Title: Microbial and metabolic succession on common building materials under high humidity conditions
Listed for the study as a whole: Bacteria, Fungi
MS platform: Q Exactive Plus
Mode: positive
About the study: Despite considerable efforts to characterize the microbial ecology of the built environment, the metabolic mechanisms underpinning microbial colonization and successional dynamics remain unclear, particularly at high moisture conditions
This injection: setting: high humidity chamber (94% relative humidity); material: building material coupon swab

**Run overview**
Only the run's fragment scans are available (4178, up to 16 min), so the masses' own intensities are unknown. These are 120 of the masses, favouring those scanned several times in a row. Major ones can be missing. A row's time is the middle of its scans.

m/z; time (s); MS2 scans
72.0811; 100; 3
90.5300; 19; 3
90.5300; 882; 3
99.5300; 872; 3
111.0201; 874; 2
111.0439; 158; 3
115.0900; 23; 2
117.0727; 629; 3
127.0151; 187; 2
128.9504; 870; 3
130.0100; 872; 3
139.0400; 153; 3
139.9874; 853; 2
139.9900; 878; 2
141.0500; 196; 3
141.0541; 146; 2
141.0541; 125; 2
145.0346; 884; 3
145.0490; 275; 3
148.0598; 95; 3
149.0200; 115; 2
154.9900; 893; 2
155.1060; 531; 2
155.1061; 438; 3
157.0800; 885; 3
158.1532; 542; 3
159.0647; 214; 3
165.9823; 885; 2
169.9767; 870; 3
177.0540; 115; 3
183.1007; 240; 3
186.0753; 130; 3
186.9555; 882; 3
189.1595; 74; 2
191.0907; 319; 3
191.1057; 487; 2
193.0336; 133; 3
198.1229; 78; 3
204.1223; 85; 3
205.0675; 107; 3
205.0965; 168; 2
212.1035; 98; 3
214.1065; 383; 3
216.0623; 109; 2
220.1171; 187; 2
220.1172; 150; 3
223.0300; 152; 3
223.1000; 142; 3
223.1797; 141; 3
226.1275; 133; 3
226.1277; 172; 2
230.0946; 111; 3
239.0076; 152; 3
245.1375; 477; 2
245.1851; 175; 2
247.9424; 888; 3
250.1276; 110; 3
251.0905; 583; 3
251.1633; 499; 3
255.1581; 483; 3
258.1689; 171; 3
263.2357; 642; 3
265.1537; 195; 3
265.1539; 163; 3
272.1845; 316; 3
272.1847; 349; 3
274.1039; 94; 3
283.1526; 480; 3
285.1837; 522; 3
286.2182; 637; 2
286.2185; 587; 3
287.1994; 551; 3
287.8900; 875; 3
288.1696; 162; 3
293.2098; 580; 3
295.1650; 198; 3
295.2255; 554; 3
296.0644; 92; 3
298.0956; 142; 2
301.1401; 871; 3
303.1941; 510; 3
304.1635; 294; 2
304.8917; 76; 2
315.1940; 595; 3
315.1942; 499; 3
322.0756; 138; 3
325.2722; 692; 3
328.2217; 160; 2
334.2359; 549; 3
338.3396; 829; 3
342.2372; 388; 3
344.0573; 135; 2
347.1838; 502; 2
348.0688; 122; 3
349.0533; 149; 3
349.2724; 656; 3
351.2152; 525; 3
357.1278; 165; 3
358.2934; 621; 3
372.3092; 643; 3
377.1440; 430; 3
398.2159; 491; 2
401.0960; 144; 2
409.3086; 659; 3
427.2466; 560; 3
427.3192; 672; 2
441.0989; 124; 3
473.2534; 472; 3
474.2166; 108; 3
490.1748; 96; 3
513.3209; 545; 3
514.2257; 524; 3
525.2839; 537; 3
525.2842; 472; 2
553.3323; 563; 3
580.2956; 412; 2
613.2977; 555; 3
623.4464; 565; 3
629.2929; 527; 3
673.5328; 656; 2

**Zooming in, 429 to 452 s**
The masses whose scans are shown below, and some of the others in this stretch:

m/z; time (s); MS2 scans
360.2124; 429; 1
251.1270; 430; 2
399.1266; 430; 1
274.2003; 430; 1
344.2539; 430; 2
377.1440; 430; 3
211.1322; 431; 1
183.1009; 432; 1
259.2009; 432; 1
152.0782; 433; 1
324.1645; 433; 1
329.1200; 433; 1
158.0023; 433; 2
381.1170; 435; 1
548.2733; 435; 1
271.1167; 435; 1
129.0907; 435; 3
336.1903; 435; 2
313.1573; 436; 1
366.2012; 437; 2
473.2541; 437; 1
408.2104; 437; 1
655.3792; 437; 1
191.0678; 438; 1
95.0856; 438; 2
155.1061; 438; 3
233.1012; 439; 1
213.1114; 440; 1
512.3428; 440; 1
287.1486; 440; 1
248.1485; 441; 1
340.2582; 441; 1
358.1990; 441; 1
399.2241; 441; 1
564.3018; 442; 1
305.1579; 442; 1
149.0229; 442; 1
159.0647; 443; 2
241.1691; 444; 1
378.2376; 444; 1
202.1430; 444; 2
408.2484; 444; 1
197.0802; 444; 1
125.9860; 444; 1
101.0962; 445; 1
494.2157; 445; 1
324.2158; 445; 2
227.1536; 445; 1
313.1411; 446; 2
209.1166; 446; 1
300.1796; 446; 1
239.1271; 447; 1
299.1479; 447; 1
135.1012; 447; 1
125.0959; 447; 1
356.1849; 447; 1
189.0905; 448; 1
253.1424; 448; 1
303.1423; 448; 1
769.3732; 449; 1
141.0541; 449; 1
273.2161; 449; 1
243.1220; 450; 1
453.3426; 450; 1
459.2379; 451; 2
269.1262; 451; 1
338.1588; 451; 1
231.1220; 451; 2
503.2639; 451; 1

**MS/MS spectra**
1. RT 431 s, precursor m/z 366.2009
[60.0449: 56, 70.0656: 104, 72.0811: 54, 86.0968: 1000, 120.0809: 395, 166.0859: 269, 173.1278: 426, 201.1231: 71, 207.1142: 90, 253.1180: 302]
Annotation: Likely formula C18H27N3O5 ([M+H]+, ion C18H28N3O5+). (p = 0.95). Class: Polypeptides.
Peaks:
60.0449 = C2H6NO+
70.0656 = C4H8N+
72.0811 = C4H10N+
86.0968 = C5H12N+
120.0809 = C8H10N+
166.0859 = C9H12NO2+
173.1278 = C8H17N2O2+
201.1231 = C9H17N2O3+
253.1180 = C12H17N2O4+
Ranked candidates for C18H27N3O5 [M+H]+:
0.50 Ile-Ser-Phe, CCC(C)C(N)C(=O)NC(CO)C(=O)NC(Cc1ccccc1)C(=O)O
0.12 Leu-Ser-Phe, CC(C)CC(N)C(=O)NC(CO)C(=O)NC(Cc1ccccc1)C(=O)O
0.38 other

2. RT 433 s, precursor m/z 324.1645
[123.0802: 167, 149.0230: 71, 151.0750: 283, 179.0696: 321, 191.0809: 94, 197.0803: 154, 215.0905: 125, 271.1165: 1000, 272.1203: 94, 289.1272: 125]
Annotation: A weak lead: MG 10:2;O4, C13H22O8, [M+NH4]+. (p = 0.54).
Peaks:
123.0802 = C8H11O+
149.0230 = C8H5O3+
151.0750 = C9H11O2+
179.0696 = C10H11O3+
197.0803 = C10H13O4+
215.0905 = C10H15O5+
271.1165 = C13H19O6+ (loss of 2 H2O + NH3)
289.1272 = C13H21O7+ (loss of H2O + NH3)

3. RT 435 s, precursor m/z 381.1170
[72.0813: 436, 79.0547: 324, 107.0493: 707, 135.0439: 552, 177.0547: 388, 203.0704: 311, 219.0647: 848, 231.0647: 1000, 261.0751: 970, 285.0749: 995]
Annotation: Losses from the precursor: C6H10O5 to 219.0647. By mass alone: 107.0493 C7H7O+, 79.0547 C6H7+, 72.0813 C4H10N+. No formula scored well. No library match.

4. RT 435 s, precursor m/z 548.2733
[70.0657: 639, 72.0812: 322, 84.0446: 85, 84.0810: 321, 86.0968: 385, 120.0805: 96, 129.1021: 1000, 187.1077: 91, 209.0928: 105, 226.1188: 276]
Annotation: By mass alone: 129.1021 C6H13N2O+, 120.0805 C8H10N+, 86.0968 C5H12N+, 84.0810 C5H10N+, 84.0446 C4H6NO+, 72.0812 C4H10N+, 70.0657 C4H8N+. Formula candidates: C31H38N3O6+, score 0.37. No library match.

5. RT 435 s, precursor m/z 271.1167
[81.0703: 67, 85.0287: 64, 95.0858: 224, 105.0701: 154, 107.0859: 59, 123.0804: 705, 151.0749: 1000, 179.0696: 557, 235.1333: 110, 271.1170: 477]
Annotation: Comes out with scan 2, and the two masses fit one molecule, C13H22O8, as [M+NH4]+ there and [M+H-2H2O]+ here. The ion is then C13H19O6+.
Peaks:
81.0703 = C6H9+
85.0287 = C4H5O2+
95.0858 = C7H11+
105.0701 = C8H9+
107.0859 = C8H11+
123.0804 = C8H11O+
151.0749 = C9H11O2+
179.0696 = C10H11O3+ (loss of C3H8O3)
271.1170 = precursor
Ranked candidates for C13H18O6 [M+H]+:
0.09 CC(=O)OC1C=CC(OC(C)=O)C2OC(C)(C)OC12
0.07 CC(=O)OC1CC2COC(=O)C2(C)CC1OC(C)=O
0.03 COC(=O)C1=COC(O)C2C1CC(OC(C)=O)C2C (in silico)
0.81 other

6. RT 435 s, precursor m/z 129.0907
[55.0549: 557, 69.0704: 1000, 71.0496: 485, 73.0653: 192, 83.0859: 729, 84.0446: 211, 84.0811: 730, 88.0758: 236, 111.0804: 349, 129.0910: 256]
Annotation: Losses from the precursor: H2O to 111.0804, CH2O2 to 83.0859, C2H4O2 to 69.0704. By mass alone: 111.0804 C7H11O+, 88.0758 C4H10NO+, 84.0811 C5H10N+, 84.0446 C4H6NO+, 83.0859 C6H11+, 73.0653 C4H9O+, 71.0496 C4H7O+, 69.0704 C5H9+, 55.0549 C4H7+. No formula scored well. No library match.

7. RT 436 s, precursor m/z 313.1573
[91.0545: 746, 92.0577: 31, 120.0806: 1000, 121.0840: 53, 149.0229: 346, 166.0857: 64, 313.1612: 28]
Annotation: By mass alone: 120.0806 C8H10N+, 91.0545 C7H7+. Formula candidates: C15H25N2O3S+, score 0.14. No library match.

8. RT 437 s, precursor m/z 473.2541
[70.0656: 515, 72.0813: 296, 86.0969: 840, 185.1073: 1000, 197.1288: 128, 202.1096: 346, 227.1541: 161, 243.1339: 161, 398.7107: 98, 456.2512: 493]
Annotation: By mass alone: 86.0969 C5H12N+, 72.0813 C4H10N+, 70.0656 C4H8N+. No formula scored well. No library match.

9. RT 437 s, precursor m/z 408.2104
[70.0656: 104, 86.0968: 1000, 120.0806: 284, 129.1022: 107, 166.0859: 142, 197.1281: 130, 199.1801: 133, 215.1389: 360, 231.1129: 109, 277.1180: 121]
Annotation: Tentatively Ile-Glu-Phe, CCC(C)C(N)C(=O)NC(CCC(=O)O)C(=O)NC(Cc1ccccc1)C(=O)O or a related isomer (C20H29N3O6, [M+H]+). (p = 0.52).
Peaks:
70.0656 = C4H8N+
86.0968 = C5H12N+
120.0806 = C8H10N+
129.1022 = C6H13N2O+
166.0859 = C9H12NO2+
197.1281 = C10H17N2O2+
199.1801 = C11H23N2O+
215.1389 = C10H19N2O3+
231.1129 = C13H15N2O2+
277.1180 = C14H17N2O4+
Ranked candidates for C20H29N3O6 [M+H]+:
0.34 Ile-Glu-Phe, CCC(C)C(N)C(=O)NC(CCC(=O)O)C(=O)NC(Cc1ccccc1)C(=O)O
0.09 Leu-Glu-Phe, CC(C)CC(N)C(=O)NC(CCC(=O)O)C(=O)NC(Cc1ccccc1)C(=O)O
0.04 Glu-Ile-Phe, CCC(C)C(NC(=O)C(N)CCC(=O)O)C(=O)NC(Cc1ccccc1)C(=O)O
0.53 other

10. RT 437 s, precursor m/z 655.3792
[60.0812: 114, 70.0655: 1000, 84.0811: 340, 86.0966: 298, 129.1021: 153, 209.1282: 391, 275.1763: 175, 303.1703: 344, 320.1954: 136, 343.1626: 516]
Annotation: By mass alone: 129.1021 C6H13N2O+, 86.0966 C5H12N+, 84.0811 C5H10N+, 70.0655 C4H8N+, 60.0812 C3H10N+. No formula scored well. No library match.

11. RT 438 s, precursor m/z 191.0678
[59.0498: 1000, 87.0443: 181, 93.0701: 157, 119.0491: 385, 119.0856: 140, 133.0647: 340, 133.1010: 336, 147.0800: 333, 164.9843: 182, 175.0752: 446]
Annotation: By mass alone: 119.0856 C9H11+, 93.0701 C7H9+, 87.0443 C4H7O2+, 59.0498 C3H7O+. No formula scored well. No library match.

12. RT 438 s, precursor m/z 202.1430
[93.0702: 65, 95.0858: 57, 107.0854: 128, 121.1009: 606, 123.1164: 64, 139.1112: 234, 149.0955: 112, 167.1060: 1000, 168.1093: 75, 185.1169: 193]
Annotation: Likely formula C10H16O3 ([M+NH4]+, ion C10H20NO3+). (p = 0.97).
Peaks:
93.0702 = C7H9+
95.0858 = C7H11+
107.0854 = C8H11+
121.1009 = C9H13+
123.1164 = C9H15+ (loss of CH5NO3)
139.1112 = C9H15O+ (loss of CH5NO2)
149.0955 = C10H13O+ (loss of 2 H2O + NH3)
167.1060 = C10H15O2+ (loss of H2O + NH3)
185.1169 = C10H17O3+ (loss of NH3)

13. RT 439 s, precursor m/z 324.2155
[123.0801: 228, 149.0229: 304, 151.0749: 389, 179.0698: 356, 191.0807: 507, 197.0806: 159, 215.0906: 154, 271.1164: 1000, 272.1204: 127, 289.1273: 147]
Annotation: The ion is C18H30NO4+. Some main peaks are unassigned, so the spectrum may be mixed.

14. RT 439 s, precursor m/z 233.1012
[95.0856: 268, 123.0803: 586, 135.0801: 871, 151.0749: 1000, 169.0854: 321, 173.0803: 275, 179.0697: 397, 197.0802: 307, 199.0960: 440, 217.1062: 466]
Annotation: Likely formula C10H16O6 ([M+H]+, ion C10H17O6+). (p = 0.93).
Peaks:
95.0856 = C7H11+
123.0803 = C8H11O+
135.0801 = C9H11O+
151.0749 = C9H11O2+
169.0854 = C9H13O3+ (loss of CH2O2 + H2O)
173.0803 = C8H13O4+ (loss of C2H4O2)
179.0697 = C10H11O3+ (loss of 3 H2O)
197.0802 = C10H13O4+ (loss of 2 H2O)

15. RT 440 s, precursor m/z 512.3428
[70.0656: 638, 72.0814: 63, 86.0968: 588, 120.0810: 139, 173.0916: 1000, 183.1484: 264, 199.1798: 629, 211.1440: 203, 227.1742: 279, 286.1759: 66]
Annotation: Likely formula C25H45N5O6 ([M+H]+, ion C25H46N5O6+). (p = 0.97). Class: Polypeptides.
Peaks:
70.0656 = C4H8N+
72.0814 = C4H10N+
86.0968 = C5H12N+
120.0810 = C8H10N+
173.0916 = C7H13N2O3+
183.1484 = C10H19N2O+
199.1798 = C11H23N2O+
211.1440 = C11H19N2O2+
286.1759 = C13H24N3O4+

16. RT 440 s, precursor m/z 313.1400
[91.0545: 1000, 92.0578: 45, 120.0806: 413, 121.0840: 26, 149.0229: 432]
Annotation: By mass alone: 120.0806 C8H10N+, 91.0545 C7H7+. No formula scored well. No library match.

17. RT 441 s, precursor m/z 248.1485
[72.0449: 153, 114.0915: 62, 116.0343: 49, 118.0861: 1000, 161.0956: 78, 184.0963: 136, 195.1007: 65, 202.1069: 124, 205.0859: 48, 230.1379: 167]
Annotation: [M+H]+ of C11H21NO5, probably CCOC(=O)CCNC(=O)C(O)C(C)(C)CO. (p = 0.72). Class: Carboxylic acids and derivatives.
Peaks:
72.0449 = C3H6NO+
114.0915 = C6H12NO+
116.0343 = C4H6NO3+
118.0861 = C5H12NO2+
184.0963 = C9H14NO3+
195.1007 = C11H15O3+ (loss of 2 H2O + NH3)
202.1069 = C9H16NO4+ (loss of C2H6O)
230.1379 = C11H20NO4+ (loss of H2O)
Ranked candidates for C11H21NO5 [M+H]+:
0.72 CCOC(=O)CCNC(=O)C(O)C(C)(C)CO
0.28 other

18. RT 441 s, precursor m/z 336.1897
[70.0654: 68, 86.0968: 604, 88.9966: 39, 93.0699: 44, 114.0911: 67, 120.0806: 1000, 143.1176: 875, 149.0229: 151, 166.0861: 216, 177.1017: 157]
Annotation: Tentatively Gly-Leu-Phe, CC(C)CC(NC(=O)CN)C(=O)NC(Cc1ccccc1)C(=O)O or a related isomer (C17H25N3O4, [M+H]+). (p = 0.51).
Peaks:
70.0654 = C4H8N+
86.0968 = C5H12N+
93.0699 = C7H9+
114.0911 = C6H12NO+
120.0806 = C8H10N+
143.1176 = C7H15N2O+
149.0229 = C8H5O3+
166.0861 = C9H12NO2+
177.1017 = C10H13N2O+
Ranked candidates for C17H25N3O4 [M+H]+:
0.29 Gly-Leu-Phe, CC(C)CC(NC(=O)CN)C(=O)NC(Cc1ccccc1)C(=O)O
0.05 Gly-Phe-Leu, CC(C)CC(NC(=O)C(Cc1ccccc1)NC(=O)CN)C(=O)O
0.05 Gly-Phe-Ile, CCC(C)C(NC(=O)C(Cc1ccccc1)NC(=O)CN)C(=O)O
0.05 Gly-Ile-Phe, CCC(C)C(NC(=O)CN)C(=O)NC(Cc1ccccc1)C(=O)O
0.56 other

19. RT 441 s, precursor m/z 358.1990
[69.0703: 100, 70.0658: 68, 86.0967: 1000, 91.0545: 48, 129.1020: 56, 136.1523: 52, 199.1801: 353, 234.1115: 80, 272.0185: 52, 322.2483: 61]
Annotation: Ion formula probably C21H28NO4+. A better scan would help confirm this. (p = 0.67).
Peaks:
69.0703 = C5H9+
70.0658 = C4H8N+
86.0967 = C5H12N+
91.0545 = C7H7+
234.1115 = C13H16NO3+

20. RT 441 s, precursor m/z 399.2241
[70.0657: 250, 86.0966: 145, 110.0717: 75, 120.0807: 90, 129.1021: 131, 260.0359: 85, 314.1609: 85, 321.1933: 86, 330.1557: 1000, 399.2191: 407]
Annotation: By mass alone: 129.1021 C6H13N2O+, 120.0807 C8H10N+, 86.0966 C5H12N+, 70.0657 C4H8N+. No formula scored well. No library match.

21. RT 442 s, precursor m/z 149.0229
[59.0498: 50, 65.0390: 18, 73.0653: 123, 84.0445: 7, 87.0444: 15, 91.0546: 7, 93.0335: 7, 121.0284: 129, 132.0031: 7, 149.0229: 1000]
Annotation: The ion is C8H5O3+.

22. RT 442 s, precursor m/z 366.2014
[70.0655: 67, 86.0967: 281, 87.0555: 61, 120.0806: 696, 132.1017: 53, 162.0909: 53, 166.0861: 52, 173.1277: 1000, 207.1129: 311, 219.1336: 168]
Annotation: Tentatively Ser-Leu-Phe, CC(C)CC(NC(=O)C(N)CO)C(=O)NC(Cc1ccccc1)C(=O)O or a related isomer (C18H27N3O5, [M+H]+). (p = 0.52). Class: Polypeptides.
Peaks:
70.0655 = C4H8N+
86.0967 = C5H12N+
87.0555 = C3H7N2O+
120.0806 = C8H10N+
132.1017 = C6H14NO2+
162.0909 = C10H12NO+
166.0861 = C9H12NO2+
173.1277 = C8H17N2O2+
207.1129 = C11H15N2O2+
219.1336 = C9H19N2O4+
Ranked candidates for C18H27N3O5 [M+H]+:
0.26 Ser-Leu-Phe, CC(C)CC(NC(=O)C(N)CO)C(=O)NC(Cc1ccccc1)C(=O)O
0.07 Ser-Ile-Phe, CCC(C)C(NC(=O)C(N)CO)C(=O)NC(Cc1ccccc1)C(=O)O
0.67 other

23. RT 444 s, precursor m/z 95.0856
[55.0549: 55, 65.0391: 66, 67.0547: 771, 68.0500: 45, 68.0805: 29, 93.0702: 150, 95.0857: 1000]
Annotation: The ion is C7H11+. May be an in-source fragment. (p = 1.00).
Peaks:
55.0549 = C4H7+ (loss of C3H4)
65.0391 = C5H5+ (loss of C2H6)
67.0547 = C5H7+ (loss of C2H4)
95.0857 = precursor

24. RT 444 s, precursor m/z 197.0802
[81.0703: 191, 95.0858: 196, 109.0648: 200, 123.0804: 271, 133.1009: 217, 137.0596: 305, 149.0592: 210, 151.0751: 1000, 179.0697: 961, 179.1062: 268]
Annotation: Xanthoxylin, COc1cc(O)c(C(C)=O)c(OC)c1 or a close isomer (C10H12O4, [M+H]+). (p = 0.92).
Peaks:
81.0703 = C6H9+
95.0858 = C7H11+
109.0648 = C7H9O+ (loss of C3H4O3)
123.0804 = C8H11O+ (loss of C2H2O3)
137.0596 = C8H9O2+ (loss of C2H4O2)
149.0592 = C9H9O2+ (loss of CH4O2)
151.0751 = C9H11O2+ (loss of CH2O2)
179.0697 = C10H11O3+ (loss of H2O)

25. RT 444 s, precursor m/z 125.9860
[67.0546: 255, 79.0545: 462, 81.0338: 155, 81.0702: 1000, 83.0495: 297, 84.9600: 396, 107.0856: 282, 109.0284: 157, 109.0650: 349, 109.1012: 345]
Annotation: No formula scored well. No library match.

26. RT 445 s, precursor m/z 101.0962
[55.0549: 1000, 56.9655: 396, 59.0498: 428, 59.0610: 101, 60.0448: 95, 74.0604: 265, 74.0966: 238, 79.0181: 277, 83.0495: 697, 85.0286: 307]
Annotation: Ion formula probably C6H13O+. A better scan would help confirm this.

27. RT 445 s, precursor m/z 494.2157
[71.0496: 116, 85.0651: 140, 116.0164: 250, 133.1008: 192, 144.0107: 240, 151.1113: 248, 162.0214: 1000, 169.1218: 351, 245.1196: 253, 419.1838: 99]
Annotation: Likely formula C20H35N3O9S ([M+H]+, ion C20H36N3O9S+). (p = 0.91). Class: Carboxylic acids and derivatives.
Peaks:
71.0496 = C4H7O+
85.0651 = C5H9O+
116.0164 = C4H6NOS+
133.1008 = C10H13+
144.0107 = C5H6NO2S+
151.1113 = C10H15O+
162.0214 = C5H8NO3S+
169.1218 = C10H17O2+
419.1838 = C18H31N2O7S+ (loss of C2H5NO2)
Ranked candidates for C20H35N3O9S [M+H]+:
0.18 NC(CCC(=O)NC(CSC(CCCCCCCO)CC(=O)O)C(=O)NCC(=O)O)C(=O)O (in silico)
0.82 other

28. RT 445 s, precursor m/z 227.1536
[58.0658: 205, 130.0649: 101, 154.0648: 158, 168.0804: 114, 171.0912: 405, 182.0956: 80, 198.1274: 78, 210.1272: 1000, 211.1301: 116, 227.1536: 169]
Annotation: Likely formula C15H18N2 ([M+H]+, ion C15H19N2+). (p = 0.94).
Peaks:
58.0658 = C3H8N+
130.0649 = C9H8N+ (loss of C6H11N)
154.0648 = C11H8N+ (loss of C4H11N)
168.0804 = C12H10N+ (loss of C3H9N)
171.0912 = C11H11N2+ (loss of C4H8)
182.0956 = C13H12N+ (loss of C2H7N)
198.1274 = C14H16N+ (loss of CH3N)
210.1272 = C15H16N+ (loss of NH3)
227.1536 = precursor
Ranked candidates for C15H18N2 [M+H]+:
0.39 CC(C)=CC1NCCc2c[nH]c3cccc1c23
0.03 CC(C)=CC1c2cccc3[nH]cc(c23)CC1N (in silico)
0.58 other

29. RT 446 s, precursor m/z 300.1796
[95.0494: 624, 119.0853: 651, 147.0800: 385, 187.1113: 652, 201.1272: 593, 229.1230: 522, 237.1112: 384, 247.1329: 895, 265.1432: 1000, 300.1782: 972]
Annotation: The ion is C15H26NO5+. (p = 1.00).
Peaks:
95.0494 = C6H7O+
119.0853 = C9H11+
147.0800 = C10H11O+
187.1113 = C13H15O+
201.1272 = C14H17O+
229.1230 = C15H17O2+
237.1112 = C13H17O4+
247.1329 = C15H19O3+ (loss of 2 H2O + NH3)
265.1432 = C15H21O4+ (loss of H2O + NH3)
300.1782 = precursor

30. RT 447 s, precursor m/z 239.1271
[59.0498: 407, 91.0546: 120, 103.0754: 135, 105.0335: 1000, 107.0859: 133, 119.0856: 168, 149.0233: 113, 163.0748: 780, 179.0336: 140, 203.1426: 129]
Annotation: Likely formula C13H18O4 ([M+H]+, ion C13H19O4+). (p = 0.97).
Peaks:
59.0498 = C3H7O+
91.0546 = C7H7+
103.0754 = C5H11O2+
105.0335 = C7H5O+
107.0859 = C8H11+
119.0856 = C9H11+
163.0748 = C10H11O2+ (loss of C3H8O2)

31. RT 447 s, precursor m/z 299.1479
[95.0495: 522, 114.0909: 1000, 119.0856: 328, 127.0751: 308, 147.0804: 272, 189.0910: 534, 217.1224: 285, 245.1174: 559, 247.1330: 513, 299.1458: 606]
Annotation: Losses from the precursor: 3 H2O to 245.1174, C6H12O6 to 119.0856. By mass alone: 127.0751 C7H11O2+, 119.0856 C9H11+, 95.0495 C6H7O+. No formula scored well. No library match.

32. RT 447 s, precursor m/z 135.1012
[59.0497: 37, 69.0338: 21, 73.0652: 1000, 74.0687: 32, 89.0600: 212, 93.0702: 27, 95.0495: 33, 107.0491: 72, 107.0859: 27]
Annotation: [M+H]+ of C6H14O3, probably 2-(2-Ethoxyethoxy)ethanol, CCOCCOCCO. (p = 0.80). Class: Organooxygen compounds.
Peaks:
73.0652 = C4H9O+ (loss of C2H6O2)
89.0600 = C4H9O2+ (loss of C2H6O)
Ranked candidates for C6H14O3 [M+H]+:
0.80 2-(2-Ethoxyethoxy)ethanol, CCOCCOCCO
0.20 other

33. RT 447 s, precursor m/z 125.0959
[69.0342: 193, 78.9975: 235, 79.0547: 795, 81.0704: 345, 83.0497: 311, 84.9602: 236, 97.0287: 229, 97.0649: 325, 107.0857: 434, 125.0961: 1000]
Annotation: The ion is C8H13O+. (p = 1.00).
Peaks:
69.0342 = C4H5O+ (loss of C4H8)
79.0547 = C6H7+ (loss of C2H6O)
81.0704 = C6H9+ (loss of C2H4O)
83.0497 = C5H7O+ (loss of C3H6)
97.0649 = C6H9O+ (loss of C2H4)
107.0857 = C8H11+ (loss of H2O)
125.0961 = precursor

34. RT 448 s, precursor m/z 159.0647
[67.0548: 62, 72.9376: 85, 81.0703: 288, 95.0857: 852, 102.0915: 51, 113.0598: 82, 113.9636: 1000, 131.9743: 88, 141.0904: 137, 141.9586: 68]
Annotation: The ion is C7H11O4+. Another ion of the same compound would help confirm this.

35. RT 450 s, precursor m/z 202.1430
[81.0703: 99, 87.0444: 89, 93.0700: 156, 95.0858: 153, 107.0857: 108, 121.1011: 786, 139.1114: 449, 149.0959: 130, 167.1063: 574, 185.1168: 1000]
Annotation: Likely formula C10H16O3 ([M+NH4]+, ion C10H20NO3+). (p = 0.97).
Peaks:
81.0703 = C6H9+
87.0444 = C4H7O2+
93.0700 = C7H9+
95.0858 = C7H11+
107.0857 = C8H11+
121.1011 = C9H13+
139.1114 = C9H15O+ (loss of CH5NO2)
149.0959 = C10H13O+ (loss of 2 H2O + NH3)
167.1063 = C10H15O2+ (loss of H2O + NH3)
185.1168 = C10H17O3+ (loss of NH3)

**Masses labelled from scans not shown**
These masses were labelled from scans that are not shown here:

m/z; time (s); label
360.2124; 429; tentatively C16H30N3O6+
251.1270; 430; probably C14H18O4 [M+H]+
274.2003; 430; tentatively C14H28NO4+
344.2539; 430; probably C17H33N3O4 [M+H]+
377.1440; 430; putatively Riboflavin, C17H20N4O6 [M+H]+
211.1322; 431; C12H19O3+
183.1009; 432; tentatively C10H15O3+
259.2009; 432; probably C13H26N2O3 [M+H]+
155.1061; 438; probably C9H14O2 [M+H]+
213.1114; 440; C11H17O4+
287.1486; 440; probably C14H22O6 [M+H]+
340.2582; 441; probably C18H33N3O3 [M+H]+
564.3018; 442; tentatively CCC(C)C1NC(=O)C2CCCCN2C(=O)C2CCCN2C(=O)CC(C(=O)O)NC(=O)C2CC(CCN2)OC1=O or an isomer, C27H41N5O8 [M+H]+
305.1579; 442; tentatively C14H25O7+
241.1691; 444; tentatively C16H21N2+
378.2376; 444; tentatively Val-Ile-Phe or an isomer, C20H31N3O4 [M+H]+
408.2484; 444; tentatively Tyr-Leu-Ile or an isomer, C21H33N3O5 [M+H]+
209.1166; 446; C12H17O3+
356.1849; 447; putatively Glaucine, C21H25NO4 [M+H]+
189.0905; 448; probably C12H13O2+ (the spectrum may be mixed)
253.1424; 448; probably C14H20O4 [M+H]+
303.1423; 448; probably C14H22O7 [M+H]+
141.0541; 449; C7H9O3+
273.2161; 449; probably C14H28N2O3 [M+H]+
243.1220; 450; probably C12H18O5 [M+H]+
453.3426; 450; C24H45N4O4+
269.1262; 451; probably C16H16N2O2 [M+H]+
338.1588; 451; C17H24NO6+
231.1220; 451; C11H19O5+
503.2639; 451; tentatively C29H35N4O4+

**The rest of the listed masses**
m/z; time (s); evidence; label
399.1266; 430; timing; probably [M+Na]+ of the molecule that gives 377.1440 (putatively Riboflavin)
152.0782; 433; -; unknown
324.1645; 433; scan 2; tentatively MG 10:2;O4, C13H22O8 [M+NH4]+
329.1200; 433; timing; probably [M+Na]+ of the molecule that gives 324.1645 (tentatively MG 10:2;O4)
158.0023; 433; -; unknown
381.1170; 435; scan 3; unknown
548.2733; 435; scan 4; unknown
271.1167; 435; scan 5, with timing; probably [M+H-2H2O]+ of the molecule that gives 324.1645 (tentatively MG 10:2;O4)
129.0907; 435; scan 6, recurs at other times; unknown (perhaps background, or a peak's tail)
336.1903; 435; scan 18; tentatively Gly-Leu-Phe or an isomer, C17H25N3O4 [M+H]+
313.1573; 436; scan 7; unknown
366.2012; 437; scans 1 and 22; tentatively Ser-Leu-Phe or an isomer, C18H27N3O5 [M+H]+
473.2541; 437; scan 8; unknown
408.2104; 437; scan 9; tentatively Ile-Glu-Phe or an isomer, C20H29N3O6 [M+H]+
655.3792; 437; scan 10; unknown
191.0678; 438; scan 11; unknown
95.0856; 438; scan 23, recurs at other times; C7H11+ (perhaps background, or a peak's tail)
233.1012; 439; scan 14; probably C10H16O6 [M+H]+
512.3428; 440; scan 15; probably C25H45N5O6 [M+H]+
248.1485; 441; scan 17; likely CCOC(=O)CCNC(=O)C(O)C(C)(C)CO, C11H21NO5 [M+H]+
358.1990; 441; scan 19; tentatively C21H28NO4+
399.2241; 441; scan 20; unknown
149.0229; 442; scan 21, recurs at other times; probably C8H5O3+ (perhaps background, or a peak's tail)
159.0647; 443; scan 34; probably C7H11O4+
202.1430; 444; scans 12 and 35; probably C10H16O3 [M+NH4]+
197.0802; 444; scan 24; Xanthoxylin or an isomer, C10H12O4 [M+H]+
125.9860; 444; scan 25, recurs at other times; unknown (perhaps background, or a peak's tail)
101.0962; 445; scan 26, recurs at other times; tentatively C6H13O+ (perhaps background, or a peak's tail)
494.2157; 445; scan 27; probably C20H35N3O9S [M+H]+
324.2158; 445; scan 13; probably C18H30NO4+ (the spectrum may be mixed)
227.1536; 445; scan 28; probably C15H18N2 [M+H]+
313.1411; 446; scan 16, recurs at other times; unknown (perhaps background, or a peak's tail)
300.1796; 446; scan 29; C15H26NO5+
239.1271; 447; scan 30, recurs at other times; probably C13H18O4 [M+H]+ (perhaps background, or a peak's tail)
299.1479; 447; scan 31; unknown
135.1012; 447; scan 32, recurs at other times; likely 2-(2-Ethoxyethoxy)ethanol, C6H14O3 [M+H]+, usually a lab contaminant (perhaps background, or a peak's tail)
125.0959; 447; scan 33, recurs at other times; C8H13O+ (perhaps background, or a peak's tail)
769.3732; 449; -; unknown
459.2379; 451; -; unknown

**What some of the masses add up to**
- At 430 s, 2 masses probably come from one molecule, putatively Riboflavin (C17H20N4O6): 377.1440 [M+H]+ and 399.1266 [M+Na]+.
- At 433 s, 3 masses probably come from one molecule, tentatively MG 10:2;O4 (C13H22O8): 324.1645 [M+NH4]+, 329.1200 [M+Na]+ and 271.1167 [M+H-2H2O]+.